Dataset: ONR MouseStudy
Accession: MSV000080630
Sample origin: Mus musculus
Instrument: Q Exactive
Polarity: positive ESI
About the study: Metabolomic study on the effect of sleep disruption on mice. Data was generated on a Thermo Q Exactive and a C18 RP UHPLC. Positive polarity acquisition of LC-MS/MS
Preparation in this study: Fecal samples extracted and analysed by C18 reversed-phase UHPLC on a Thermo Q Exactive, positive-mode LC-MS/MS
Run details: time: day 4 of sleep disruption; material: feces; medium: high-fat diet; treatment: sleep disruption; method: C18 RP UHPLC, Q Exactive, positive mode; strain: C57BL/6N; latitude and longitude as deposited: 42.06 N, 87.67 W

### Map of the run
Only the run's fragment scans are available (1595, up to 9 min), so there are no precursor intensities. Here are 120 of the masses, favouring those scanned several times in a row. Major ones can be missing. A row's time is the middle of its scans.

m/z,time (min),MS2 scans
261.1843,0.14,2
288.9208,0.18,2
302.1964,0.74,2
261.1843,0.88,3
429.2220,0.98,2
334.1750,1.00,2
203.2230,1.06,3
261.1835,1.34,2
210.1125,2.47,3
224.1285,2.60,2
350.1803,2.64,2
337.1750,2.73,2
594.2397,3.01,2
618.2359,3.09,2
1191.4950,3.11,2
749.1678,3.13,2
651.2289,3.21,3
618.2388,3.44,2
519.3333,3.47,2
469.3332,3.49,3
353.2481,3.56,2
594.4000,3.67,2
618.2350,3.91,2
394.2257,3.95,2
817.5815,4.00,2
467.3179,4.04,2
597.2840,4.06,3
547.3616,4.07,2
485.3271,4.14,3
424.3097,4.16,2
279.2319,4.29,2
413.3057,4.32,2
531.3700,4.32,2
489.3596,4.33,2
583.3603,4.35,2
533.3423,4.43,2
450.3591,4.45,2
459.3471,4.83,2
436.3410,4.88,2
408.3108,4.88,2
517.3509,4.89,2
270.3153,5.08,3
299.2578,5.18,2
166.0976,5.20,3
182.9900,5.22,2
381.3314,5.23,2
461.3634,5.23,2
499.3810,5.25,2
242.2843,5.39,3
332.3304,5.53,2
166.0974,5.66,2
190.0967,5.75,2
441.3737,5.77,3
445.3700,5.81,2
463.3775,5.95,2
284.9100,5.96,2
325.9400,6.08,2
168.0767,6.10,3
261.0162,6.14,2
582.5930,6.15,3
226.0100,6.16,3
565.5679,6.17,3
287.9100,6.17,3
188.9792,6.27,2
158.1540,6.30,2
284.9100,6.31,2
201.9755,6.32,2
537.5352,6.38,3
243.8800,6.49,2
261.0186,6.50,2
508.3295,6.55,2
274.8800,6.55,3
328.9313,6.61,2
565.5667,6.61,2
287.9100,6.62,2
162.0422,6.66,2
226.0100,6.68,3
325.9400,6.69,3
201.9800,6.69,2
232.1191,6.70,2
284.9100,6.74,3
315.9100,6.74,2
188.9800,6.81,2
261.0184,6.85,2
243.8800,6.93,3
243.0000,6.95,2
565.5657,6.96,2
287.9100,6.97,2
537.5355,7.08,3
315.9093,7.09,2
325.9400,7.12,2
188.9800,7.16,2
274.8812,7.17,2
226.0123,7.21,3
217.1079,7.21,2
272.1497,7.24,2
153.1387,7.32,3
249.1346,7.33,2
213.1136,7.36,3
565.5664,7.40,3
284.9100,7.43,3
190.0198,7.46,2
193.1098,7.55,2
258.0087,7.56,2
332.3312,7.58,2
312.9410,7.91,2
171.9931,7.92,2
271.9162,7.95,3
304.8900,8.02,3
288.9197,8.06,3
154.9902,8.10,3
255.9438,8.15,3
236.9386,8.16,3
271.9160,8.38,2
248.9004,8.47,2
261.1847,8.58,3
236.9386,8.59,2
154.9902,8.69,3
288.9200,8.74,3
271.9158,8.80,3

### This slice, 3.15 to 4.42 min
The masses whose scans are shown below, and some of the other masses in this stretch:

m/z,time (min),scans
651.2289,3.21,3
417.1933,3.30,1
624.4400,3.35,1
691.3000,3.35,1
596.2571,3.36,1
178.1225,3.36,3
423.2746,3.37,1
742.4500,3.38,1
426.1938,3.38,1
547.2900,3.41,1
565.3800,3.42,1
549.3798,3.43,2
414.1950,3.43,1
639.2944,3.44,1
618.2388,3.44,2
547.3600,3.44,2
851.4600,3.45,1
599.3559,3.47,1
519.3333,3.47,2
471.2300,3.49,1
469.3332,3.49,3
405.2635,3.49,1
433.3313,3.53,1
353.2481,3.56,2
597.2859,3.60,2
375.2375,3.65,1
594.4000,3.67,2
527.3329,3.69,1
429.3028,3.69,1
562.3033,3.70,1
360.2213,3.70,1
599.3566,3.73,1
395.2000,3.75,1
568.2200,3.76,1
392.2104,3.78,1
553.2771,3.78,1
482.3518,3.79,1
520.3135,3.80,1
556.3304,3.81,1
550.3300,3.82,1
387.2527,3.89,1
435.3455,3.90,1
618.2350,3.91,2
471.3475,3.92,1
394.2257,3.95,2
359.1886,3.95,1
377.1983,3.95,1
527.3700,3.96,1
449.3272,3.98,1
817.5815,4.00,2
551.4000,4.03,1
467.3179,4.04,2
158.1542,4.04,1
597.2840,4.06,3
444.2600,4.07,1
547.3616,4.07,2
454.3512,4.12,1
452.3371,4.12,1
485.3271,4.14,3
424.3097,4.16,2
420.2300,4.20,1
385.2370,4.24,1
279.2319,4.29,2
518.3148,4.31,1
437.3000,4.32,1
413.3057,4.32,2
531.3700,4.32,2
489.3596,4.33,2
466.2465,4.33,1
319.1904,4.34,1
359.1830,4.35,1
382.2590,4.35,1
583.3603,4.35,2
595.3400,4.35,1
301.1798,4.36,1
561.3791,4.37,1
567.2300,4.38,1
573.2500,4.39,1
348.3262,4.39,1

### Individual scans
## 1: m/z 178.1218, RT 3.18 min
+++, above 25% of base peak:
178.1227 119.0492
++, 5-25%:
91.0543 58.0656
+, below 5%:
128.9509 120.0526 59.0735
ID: The ion is C11H16NO+.
Peak assignments:
178.1227 = C11H16NO+ precursor
119.0492 = C8H7O+ (loss of C3H9N)
91.0543 = C7H7+ (loss of C4H9NO)
58.0656 = C3H8N+ (loss of C8H8O)
Candidates for C11H16NO [M]+, with the chance of each:
(3-formylphenyl)methyl-trimethylazanium, C[N+](C)(C)Cc1cccc(C=O)c1 (34%)
(2-formylphenyl)methyl-trimethylazanium, C[N+](C)(C)Cc1ccccc1C=O (27%)
trimethyl(phenacyl)azanium, C[N+](C)(C)CC(=O)c1ccccc1 (16%)
(4-formylphenyl)methyl-trimethylazanium, C[N+](C)(C)Cc1ccc(C=O)cc1 (4%)
something else (19%)

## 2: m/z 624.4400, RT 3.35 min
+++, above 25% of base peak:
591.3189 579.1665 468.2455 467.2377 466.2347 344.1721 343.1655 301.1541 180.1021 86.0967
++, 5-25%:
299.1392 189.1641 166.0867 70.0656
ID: By mass alone: 86.0967 C5H12N+, 70.0656 C4H8N+. Commonly read as 86.0967 (leucine or isoleucine immonium), though other structures fit.

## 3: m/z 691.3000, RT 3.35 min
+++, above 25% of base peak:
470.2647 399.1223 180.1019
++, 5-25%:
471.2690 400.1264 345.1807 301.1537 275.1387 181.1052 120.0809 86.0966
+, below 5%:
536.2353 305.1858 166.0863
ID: By mass alone: 120.0809 C8H10N+, 86.0966 C5H12N+.

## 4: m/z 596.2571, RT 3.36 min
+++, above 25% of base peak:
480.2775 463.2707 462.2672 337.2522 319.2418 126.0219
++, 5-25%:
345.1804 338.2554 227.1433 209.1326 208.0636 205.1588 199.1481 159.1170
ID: Tentatively 3-Sulfocholyltaurine, CC(CCC(=O)NCCS(=O)(=O)O)C1CCC2C3C(O)CC4CC(OS(=O)(=O)O)CCC4(C)C3CC(O)C12C or a related isomer (C26H45NO10S2, [M+H]+).
Peak assignments:
480.2775 = C22H42NO10+ (loss of C4H4S2)
337.2522 = C24H33O+
319.2418 = C24H31+
227.1433 = C16H19O+
209.1326 = C16H17+
208.0636 = C7H14NO4S+
205.1588 = C14H21O+
199.1481 = C15H19+
159.1170 = C12H15+
126.0219 = C2H8NO3S+
Candidates for C26H45NO10S2 [M+H]+, with the chance of each:
3-Sulfocholyltaurine, CC(CCC(=O)NCCS(=O)(=O)O)C1CCC2C3C(O)CC4CC(OS(=O)(=O)O)CCC4(C)C3CC(O)C12C (14%)
CC(CCC(=O)NCCS(=O)(=O)O)C1CCC2C3C(OS(=O)(=O)O)CC4CC(O)CCC4(C)C3CC(O)C12C (6%)
CC(CCC(=O)NCCS(=O)(=O)O)C1CCC2C3C(OS(=O)(=O)O)C(O)C4CC(O)CCC4(C)C3CCC12C (3%)
something else (77%)

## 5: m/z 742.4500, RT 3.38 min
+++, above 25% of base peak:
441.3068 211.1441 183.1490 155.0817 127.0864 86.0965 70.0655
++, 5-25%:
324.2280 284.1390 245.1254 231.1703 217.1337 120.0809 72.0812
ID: Likely formula C38H59N7O8 ([M+H]+, ion C38H60N7O8+). Class: Polypeptides.
Peak assignments:
324.2280 = C17H30N3O3+
284.1390 = C16H18N3O2+
245.1254 = C9H17N4O4+
231.1703 = C11H23N2O3+
217.1337 = C13H17N2O+
211.1441 = C11H19N2O2+
183.1490 = C10H19N2O+
155.0817 = C7H11N2O2+
127.0864 = C6H11N2O+
120.0809 = C8H10N+
86.0965 = C5H12N+
72.0812 = C4H10N+
70.0655 = C4H8N+
Candidates for C38H59N7O8 [M+H]+, with the chance of each:
CCC(C)C(NC(=O)C(NC(=O)C1CCCN1C(=O)C(Cc1ccccc1)NC(=O)C1CCCN1C(=O)CN)C(C)CC)C(=O)NC(C(=O)O)C(C)C (48%)
CCC(C)C(NC(=O)C1CCCN1C(=O)C(Cc1ccccc1)NC(=O)C1CCCN1C(=O)CN)C(=O)NC(CC(C)C)C(=O)NC(C(=O)O)C(C)C (12%)
something else (40%)

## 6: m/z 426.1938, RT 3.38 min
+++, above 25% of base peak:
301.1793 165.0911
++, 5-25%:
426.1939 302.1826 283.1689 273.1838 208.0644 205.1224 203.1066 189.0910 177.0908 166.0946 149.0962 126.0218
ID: Likely formula C21H31NO6S ([M+H]+, ion C21H32NO6S+).
Peak assignments:
426.1939 = C21H32NO6S+ precursor
301.1793 = C19H25O3+ (loss of C2H7NO3S)
283.1689 = C19H23O2+
273.1838 = C18H25O2+ (loss of C3H7NO4S)
208.0644 = C7H14NO4S+
205.1224 = C13H17O2+
203.1066 = C13H15O2+
189.0910 = C12H13O2+
177.0908 = C11H13O2+
165.0911 = C10H13O2+
149.0962 = C10H13O+
126.0218 = C2H8NO3S+

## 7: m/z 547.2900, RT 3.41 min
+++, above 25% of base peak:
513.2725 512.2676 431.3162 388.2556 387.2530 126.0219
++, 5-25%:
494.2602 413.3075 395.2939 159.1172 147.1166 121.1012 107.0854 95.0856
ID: Likely formula C29H40N4O5 ([M+Na]+, ion C29H40N4NaO5+). Another ion of the same compound would help confirm this.
Peak assignments:
494.2602 = C26H37N3NaO5+ (loss of C3H3N)
159.1172 = C12H15+
147.1166 = C11H15+
121.1012 = C9H13+
107.0854 = C8H11+
95.0856 = C7H11+

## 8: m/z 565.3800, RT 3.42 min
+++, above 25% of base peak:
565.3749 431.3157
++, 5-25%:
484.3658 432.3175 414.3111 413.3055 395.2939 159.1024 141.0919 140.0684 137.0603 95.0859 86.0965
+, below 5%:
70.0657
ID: By mass alone: 141.0919 C8H13O2+, 95.0859 C7H11+, 86.0965 C5H12N+, 70.0657 C4H8N+. Commonly read as 86.0965 (leucine or isoleucine immonium), though other structures fit.

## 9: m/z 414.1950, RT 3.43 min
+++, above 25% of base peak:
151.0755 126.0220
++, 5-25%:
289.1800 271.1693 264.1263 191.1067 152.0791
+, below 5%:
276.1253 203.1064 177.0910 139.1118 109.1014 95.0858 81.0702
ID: Likely formula C20H31NO6S ([M+H]+, ion C20H32NO6S+). Class: Benzopyrans.
Peak assignments:
289.1800 = C18H25O3+ (loss of C2H7NO3S)
271.1693 = C18H23O2+
264.1263 = C11H22NO4S+ (loss of C9H10O2)
191.1067 = C12H15O2+
177.0910 = C11H13O2+
151.0755 = C9H11O2+
126.0220 = C2H8NO3S+
109.1014 = C8H13+
95.0858 = C7H11+
81.0702 = C6H9+
Candidates for C20H31NO6S [M+H]+, with the chance of each:
Cc1c(O)cc2c(c1C)OC(C)(CCCC(C)C(=O)NCCS(=O)(=O)O)CC2 (in silico) (19%)
something else (81%)

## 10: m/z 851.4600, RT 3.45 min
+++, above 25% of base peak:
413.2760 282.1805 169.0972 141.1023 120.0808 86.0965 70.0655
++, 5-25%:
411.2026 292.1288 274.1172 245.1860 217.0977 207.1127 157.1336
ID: The ion is C43H63N8O10+.
Peak assignments:
282.1805 = C14H24N3O3+
245.1860 = C12H25N2O3+
217.0977 = C12H13N2O2+
207.1127 = C11H15N2O2+
169.0972 = C8H13N2O2+
157.1336 = C8H17N2O+
141.1023 = C7H13N2O+
120.0808 = C8H10N+
86.0965 = C5H12N+
70.0655 = C4H8N+

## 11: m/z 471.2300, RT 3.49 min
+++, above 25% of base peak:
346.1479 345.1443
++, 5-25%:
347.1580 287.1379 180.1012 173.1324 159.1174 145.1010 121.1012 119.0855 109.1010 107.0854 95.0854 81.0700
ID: By mass alone: 173.1324 C13H17+, 159.1174 C12H15+, 145.1010 C11H13+, 121.1012 C9H13+, 119.0855 C9H11+, 109.1010 C8H13+, 107.0854 C8H11+, 95.0854 C7H11+, 81.0700 C6H9+.

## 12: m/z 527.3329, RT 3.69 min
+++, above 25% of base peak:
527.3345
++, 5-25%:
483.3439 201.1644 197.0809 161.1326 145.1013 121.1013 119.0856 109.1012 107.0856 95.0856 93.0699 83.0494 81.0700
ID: The ion is C30H48NaO6+. Another ion of the same compound would help confirm this.
Peak assignments:
527.3345 = C30H48NaO6+ precursor
483.3439 = C29H48NaO4+ (loss of CO2)
201.1644 = C15H21+
197.0809 = C10H13O4+
161.1326 = C12H17+
145.1013 = C11H13+
121.1013 = C9H13+
119.0856 = C9H11+
109.1012 = C8H13+
107.0856 = C8H11+
95.0856 = C7H11+
93.0699 = C7H9+
83.0494 = C5H7O+
81.0700 = C6H9+

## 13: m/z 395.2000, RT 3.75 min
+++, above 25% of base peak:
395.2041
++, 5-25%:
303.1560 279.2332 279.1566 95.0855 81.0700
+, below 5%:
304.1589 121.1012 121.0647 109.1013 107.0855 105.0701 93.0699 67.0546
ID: By mass alone: 121.1012 C9H13+, 109.1013 C8H13+, 107.0855 C8H11+, 105.0701 C8H9+, 95.0855 C7H11+, 93.0699 C7H9+, 81.0700 C6H9+, 67.0546 C5H7+.

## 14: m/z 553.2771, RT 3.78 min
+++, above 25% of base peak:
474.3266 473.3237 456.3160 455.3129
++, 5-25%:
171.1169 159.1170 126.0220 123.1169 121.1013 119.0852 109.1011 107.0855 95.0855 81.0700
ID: Likely formula C27H46O8S ([M+Na]+, ion C27H46NaO8S+). Class: Steroids and steroid derivatives.
Peak assignments:
473.3237 = C27H46NaO5+ (loss of SO3)
455.3129 = C27H44NaO4+ (loss of H2O4S)
171.1169 = C13H15+
159.1170 = C12H15+
123.1169 = C9H15+
121.1013 = C9H13+
119.0852 = C9H11+
109.1011 = C8H13+
107.0855 = C8H11+
95.0855 = C7H11+
81.0700 = C6H9+

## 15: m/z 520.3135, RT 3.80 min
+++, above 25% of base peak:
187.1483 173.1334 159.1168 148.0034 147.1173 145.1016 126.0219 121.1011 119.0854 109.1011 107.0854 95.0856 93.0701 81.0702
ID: By mass alone: 173.1334 C13H17+, 159.1168 C12H15+, 147.1173 C11H15+, 145.1016 C11H13+, 121.1011 C9H13+, 119.0854 C9H11+, 109.1011 C8H13+, 107.0854 C8H11+, 95.0856 C7H11+, 93.0701 C7H9+, 81.0702 C6H9+.

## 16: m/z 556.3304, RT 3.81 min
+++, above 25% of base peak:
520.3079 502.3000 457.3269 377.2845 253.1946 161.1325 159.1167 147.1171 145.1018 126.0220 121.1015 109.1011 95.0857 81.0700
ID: Likely formula C29H49NO7S ([M+H]+, ion C29H50NO7S+).
Peak assignments:
520.3079 = C29H46NO5S+ (loss of 2 H2O)
502.3000 = C29H44NO4S+ (loss of 3 H2O)
253.1946 = C19H25+
161.1325 = C12H17+
159.1167 = C12H15+
147.1171 = C11H15+
145.1018 = C11H13+
126.0220 = C2H8NO3S+
121.1015 = C9H13+
109.1011 = C8H13+
95.0857 = C7H11+
81.0700 = C6H9+

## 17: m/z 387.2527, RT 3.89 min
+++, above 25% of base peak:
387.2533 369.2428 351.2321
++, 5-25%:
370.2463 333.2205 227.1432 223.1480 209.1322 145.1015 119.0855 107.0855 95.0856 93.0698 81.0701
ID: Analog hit: 3alpha,6beta,7beta,12alpha-Tetrahydroxy-5beta-cholan-24-oic Acid | CC(CCC(=O)O)C1CCC2C3C(O)C(O)C4CC(O)CCC4(C)C3CC(O)C12C | [M+H-2H2O]+ | delta -2.0157 | -H2. Ion formula C24H35O4+. The formula is firmer than the structure.
Peak assignments:
387.2533 = C24H35O4+ precursor
369.2428 = C24H33O3+ (loss of H2O)
351.2321 = C24H31O2+ (loss of 2 H2O)
333.2205 = C24H29O+ (loss of 3 H2O)
227.1432 = C16H19O+ (loss of C8H16O3)
223.1480 = C17H19+ (loss of C7H16O4)
209.1322 = C16H17+ (loss of C8H18O4)
145.1015 = C11H13+
119.0855 = C9H11+
107.0855 = C8H11+
95.0856 = C7H11+
93.0698 = C7H9+

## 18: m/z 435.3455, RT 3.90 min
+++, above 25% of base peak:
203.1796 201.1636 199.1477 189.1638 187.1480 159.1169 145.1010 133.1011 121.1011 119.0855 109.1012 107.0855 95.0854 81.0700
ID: The ion is C27H47O4+. Another ion of the same compound would help confirm this.
Peak assignments:
203.1796 = C15H23+
201.1636 = C15H21+
199.1477 = C15H19+
189.1638 = C14H21+
187.1480 = C14H19+
159.1169 = C12H15+
145.1010 = C11H13+
133.1011 = C10H13+
121.1011 = C9H13+
119.0855 = C9H11+
109.1012 = C8H13+
107.0855 = C8H11+
95.0854 = C7H11+
81.0700 = C6H9+

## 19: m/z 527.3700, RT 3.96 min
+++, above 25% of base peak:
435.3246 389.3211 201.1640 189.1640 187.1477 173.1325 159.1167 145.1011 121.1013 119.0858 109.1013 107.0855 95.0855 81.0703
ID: The ion is C33H51O5+. Class: Prenol lipids.
Peak assignments:
435.3246 = C30H43O2+ (loss of C3H8O3)
389.3211 = C29H41+ (loss of C4H10O5)
201.1640 = C15H21+
189.1640 = C14H21+
187.1477 = C14H19+
173.1325 = C13H17+
159.1167 = C12H15+
145.1011 = C11H13+
121.1013 = C9H13+
119.0858 = C9H11+
109.1013 = C8H13+
107.0855 = C8H11+
95.0855 = C7H11+
81.0703 = C6H9+
Candidates for C33H50O5 [M+H]+, with the chance of each:
COC(=O)C12CCC(C)(C)CC1C1=CCC3C4(C)CCC(=O)C(C)(C)C4CCC3(C)C1(COC(C)=O)CC2 (8%)
COC(=O)C12CCC(C)(C)CC1C1=CCC3C4(C)CC(OC(C)=O)C(=O)C(C)(C)C4CCC3(C)C1(C)CC2 (4%)
C=C(C)C1CCC2(C(=O)OC)CCC3(C)C(CCC4C5(C)CCC(=O)C(C)(COC(C)=O)C5CCC43C)C12 (3%)
COC(=O)C12CCC(C)(C)CC1C1=CCC3C4(C)CCC(=O)C(C)(COC(C)=O)C4CCC3(C)C1(C)CC2 (3%)
something else (82%)

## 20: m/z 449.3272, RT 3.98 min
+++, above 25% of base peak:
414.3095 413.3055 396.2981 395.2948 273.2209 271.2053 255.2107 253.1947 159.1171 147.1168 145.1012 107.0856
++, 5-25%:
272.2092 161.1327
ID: Level 3: related to the [M+H-2H2O]+ ion of 5beta-Bufol, CC(CCCC(C)(O)CO)C1CCC2C3C(O)CC4CC(O)CCC4(C)C3CC(O)C12C, with +O2 (+31.9898 Da). Ion formula C27H45O5+. The scaffold is a hypothesis.
Peak assignments:
413.3055 = C27H41O3+ (loss of 2 H2O)
395.2948 = C27H39O2+ (loss of 3 H2O)
273.2209 = C19H29O+ (loss of C8H16O4)
271.2053 = C19H27O+ (loss of C8H18O4)
255.2107 = C19H27+ (loss of C8H18O5)
161.1327 = C12H17+
159.1171 = C12H15+
147.1168 = C11H15+
145.1012 = C11H13+
107.0856 = C8H11+

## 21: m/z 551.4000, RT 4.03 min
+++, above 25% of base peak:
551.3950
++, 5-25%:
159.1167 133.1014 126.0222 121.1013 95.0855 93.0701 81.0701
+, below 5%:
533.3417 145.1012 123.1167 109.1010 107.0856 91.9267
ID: By mass alone: 159.1167 C12H15+, 145.1012 C11H13+, 133.1014 C10H13+, 123.1167 C9H15+, 121.1013 C9H13+, 109.1010 C8H13+, 107.0856 C8H11+, 95.0855 C7H11+, 93.0701 C7H9+, 81.0701 C6H9+.

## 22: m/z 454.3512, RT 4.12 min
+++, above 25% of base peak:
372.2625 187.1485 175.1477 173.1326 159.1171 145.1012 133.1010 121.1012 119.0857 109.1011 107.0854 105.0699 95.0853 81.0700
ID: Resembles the [M+NH4]+ spectrum of a known compound (CCC1C(O)C2C(CC(O)C3(C)C(C(C)CC(C)C(=O)O)CCC23)C2(C)CCC(O)CC12, m/z 468.3684); the precursor differs by -CH2. Ion C26H48NO5+, neutral C26H44O5. The scaffold is a hypothesis.
Peak assignments:
187.1485 = C14H19+
175.1477 = C13H19+
173.1326 = C13H17+
159.1171 = C12H15+
145.1012 = C11H13+
133.1010 = C10H13+
121.1012 = C9H13+
119.0857 = C9H11+
109.1011 = C8H13+
107.0854 = C8H11+
105.0699 = C8H9+
95.0853 = C7H11+
81.0700 = C6H9+

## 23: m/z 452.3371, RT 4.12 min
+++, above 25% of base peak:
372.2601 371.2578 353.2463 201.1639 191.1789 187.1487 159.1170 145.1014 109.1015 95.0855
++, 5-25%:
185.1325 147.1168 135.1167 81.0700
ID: Best ion formula, uncertain: C26H46NO5+.
Peak assignments:
371.2578 = C24H35O3+
353.2463 = C24H33O2+
201.1639 = C15H21+
191.1789 = C14H23+
187.1487 = C14H19+
185.1325 = C14H17+
159.1170 = C12H15+
147.1168 = C11H15+
145.1014 = C11H13+
135.1167 = C10H15+
109.1015 = C8H13+
95.0855 = C7H11+
81.0700 = C6H9+

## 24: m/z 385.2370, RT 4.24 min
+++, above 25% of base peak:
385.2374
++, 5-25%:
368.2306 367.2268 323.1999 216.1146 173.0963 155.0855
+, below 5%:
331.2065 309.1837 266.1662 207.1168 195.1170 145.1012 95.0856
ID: The ion is C24H33O4+.
Peak assignments:
385.2374 = C24H33O4+ precursor
367.2268 = C24H31O3+ (loss of H2O)
331.2065 = C24H27O+ (loss of 3 H2O)
323.1999 = C22H27O2+ (loss of C2H6O2)
309.1837 = C21H25O2+ (loss of C3H8O2)
207.1168 = C16H15+ (loss of C8H18O4)
195.1170 = C15H15+ (loss of C9H18O4)
173.0963 = C12H13O+
155.0855 = C12H11+
145.1012 = C11H13+
95.0856 = C7H11+

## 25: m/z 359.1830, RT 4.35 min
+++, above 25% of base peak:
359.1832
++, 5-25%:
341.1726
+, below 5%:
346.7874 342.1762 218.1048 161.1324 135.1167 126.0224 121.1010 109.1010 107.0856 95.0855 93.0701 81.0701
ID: Likely formula C19H28O5 ([M+Na]+, ion C19H28NaO5+).
Peak assignments:
359.1832 = C19H28NaO5+ precursor
341.1726 = C19H26NaO4+ (loss of H2O)
161.1324 = C12H17+ (loss of C7H11NaO5)
135.1167 = C10H15+
121.1010 = C9H13+
109.1010 = C8H13+
107.0856 = C8H11+
95.0855 = C7H11+
93.0701 = C7H9+
81.0701 = C6H9+

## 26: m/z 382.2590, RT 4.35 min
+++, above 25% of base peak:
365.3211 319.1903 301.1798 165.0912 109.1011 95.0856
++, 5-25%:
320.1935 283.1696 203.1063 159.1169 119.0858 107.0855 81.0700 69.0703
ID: Likely formula C21H32O5 ([M+NH4]+, ion C21H36NO5+).
Peak assignments:
319.1903 = C19H27O4+
301.1798 = C19H25O3+
283.1696 = C19H23O2+
203.1063 = C13H15O2+
165.0912 = C10H13O2+
159.1169 = C12H15+
119.0858 = C9H11+
109.1011 = C8H13+
107.0855 = C8H11+
95.0856 = C7H11+
81.0700 = C6H9+
69.0703 = C5H9+

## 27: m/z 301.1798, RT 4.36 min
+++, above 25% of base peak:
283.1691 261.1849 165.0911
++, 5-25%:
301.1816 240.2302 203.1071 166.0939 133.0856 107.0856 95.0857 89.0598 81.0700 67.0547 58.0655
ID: The ion is C19H25O3+.
Peak assignments:
301.1816 = C19H25O3+ precursor
283.1691 = C19H23O2+ (loss of H2O)
203.1071 = C13H15O2+ (loss of C6H10O)
165.0911 = C10H13O2+ (loss of C9H12O)
107.0856 = C8H11+ (loss of C11H14O3)
95.0857 = C7H11+
81.0700 = C6H9+
67.0547 = C5H7+

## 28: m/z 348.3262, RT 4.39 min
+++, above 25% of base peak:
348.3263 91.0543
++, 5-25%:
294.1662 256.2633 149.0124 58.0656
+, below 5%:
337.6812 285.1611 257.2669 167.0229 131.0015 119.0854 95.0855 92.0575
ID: Likely formula C23H42NO ([M]+, ion C23H42NO+).
Peak assignments:
348.3263 = C23H42NO+ precursor
256.2633 = C16H34NO+ (loss of C7H8)
119.0854 = C9H11+
91.0543 = C7H7+
58.0656 = C3H8N+
Candidates for C23H42NO [M]+, with the chance of each:
C[N+](C)(CCCCCCCCCCCCCCO)Cc1ccccc1 (in silico) (18%)
something else (82%)

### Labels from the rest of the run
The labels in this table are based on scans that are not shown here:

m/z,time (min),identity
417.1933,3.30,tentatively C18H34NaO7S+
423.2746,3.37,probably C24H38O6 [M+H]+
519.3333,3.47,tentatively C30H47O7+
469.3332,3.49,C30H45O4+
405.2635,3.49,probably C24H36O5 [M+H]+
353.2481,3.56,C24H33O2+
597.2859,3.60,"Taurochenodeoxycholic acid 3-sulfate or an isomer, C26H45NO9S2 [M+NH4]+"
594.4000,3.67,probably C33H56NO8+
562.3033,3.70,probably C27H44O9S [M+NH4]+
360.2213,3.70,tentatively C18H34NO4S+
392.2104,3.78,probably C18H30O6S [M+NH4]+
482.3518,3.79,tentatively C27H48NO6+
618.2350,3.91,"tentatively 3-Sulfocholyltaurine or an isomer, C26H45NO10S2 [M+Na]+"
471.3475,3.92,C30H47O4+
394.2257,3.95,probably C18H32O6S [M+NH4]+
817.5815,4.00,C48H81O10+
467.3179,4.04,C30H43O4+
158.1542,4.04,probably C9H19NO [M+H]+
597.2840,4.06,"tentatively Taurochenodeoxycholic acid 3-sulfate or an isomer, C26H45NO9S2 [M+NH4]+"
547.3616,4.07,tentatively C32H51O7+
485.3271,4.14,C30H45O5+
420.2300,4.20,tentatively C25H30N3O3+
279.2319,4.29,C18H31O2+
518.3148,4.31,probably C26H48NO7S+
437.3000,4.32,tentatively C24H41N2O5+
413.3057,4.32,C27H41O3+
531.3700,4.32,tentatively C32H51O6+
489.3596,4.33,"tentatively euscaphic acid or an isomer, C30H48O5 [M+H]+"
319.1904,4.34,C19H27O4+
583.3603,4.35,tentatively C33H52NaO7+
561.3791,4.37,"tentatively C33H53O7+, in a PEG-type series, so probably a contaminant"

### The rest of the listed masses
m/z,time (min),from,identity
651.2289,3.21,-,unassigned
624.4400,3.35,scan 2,unassigned
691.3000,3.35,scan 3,unassigned
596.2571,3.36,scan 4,"tentatively 3-Sulfocholyltaurine or an isomer, C26H45NO10S2 [M+H]+"
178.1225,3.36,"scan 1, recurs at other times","C11H16NO+ (perhaps background, or a peak's tail)"
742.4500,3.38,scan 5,probably C38H59N7O8 [M+H]+
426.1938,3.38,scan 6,probably C21H31NO6S [M+H]+
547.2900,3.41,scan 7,probably C29H40N4O5 [M+Na]+
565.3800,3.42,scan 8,unassigned
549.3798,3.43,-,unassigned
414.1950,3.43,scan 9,probably C20H31NO6S [M+H]+
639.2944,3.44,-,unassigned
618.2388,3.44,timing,probably [M+Na]+ of the molecule that gives 596.2571 (tentatively 3-Sulfocholyltaurine or an isomer)
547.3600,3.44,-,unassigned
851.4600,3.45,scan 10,C43H63N8O10+
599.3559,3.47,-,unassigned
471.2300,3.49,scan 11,unassigned
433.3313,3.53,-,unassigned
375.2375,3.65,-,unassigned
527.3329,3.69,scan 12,probably C30H48NaO6+
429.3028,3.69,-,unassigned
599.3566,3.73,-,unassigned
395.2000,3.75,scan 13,unassigned
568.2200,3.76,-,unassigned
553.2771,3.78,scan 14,probably C27H46O8S [M+Na]+
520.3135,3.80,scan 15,unassigned
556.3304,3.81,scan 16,probably C29H49NO7S [M+H]+
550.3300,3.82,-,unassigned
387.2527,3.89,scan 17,C24H35O4+
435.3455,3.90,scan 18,probably C27H47O4+
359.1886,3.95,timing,probably [M+H-H2O]+ of the molecule that gives 394.2257 (C18H32O6S)
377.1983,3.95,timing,probably [M+H]+ of the molecule that gives 394.2257 (C18H32O6S)
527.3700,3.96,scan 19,C33H51O5+
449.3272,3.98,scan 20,C27H45O5+
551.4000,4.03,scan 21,unassigned
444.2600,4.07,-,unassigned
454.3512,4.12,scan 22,probably C26H44O5 [M+NH4]+
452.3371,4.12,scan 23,tentatively C26H46NO5+
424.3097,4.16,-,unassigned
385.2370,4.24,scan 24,C24H33O4+
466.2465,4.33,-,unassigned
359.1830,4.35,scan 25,probably C19H28O5 [M+Na]+
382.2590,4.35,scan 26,probably C21H32O5 [M+NH4]+
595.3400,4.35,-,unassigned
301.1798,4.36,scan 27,C19H25O3+
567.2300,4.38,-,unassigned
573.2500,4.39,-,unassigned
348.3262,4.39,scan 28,probably C23H42NO [M]+

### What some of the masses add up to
- At 3.36 min, 2 masses probably come from one molecule, tentatively 3-Sulfocholyltaurine or an isomer (C26H45NO10S2): 596.2571 [M+H]+ and 618.2388 [M+Na]+.
- At 3.95 min, 3 masses probably come from one molecule, C18H32O6S: 394.2257 [M+NH4]+, 377.1983 [M+H]+ and 359.1886 [M+H-H2O]+.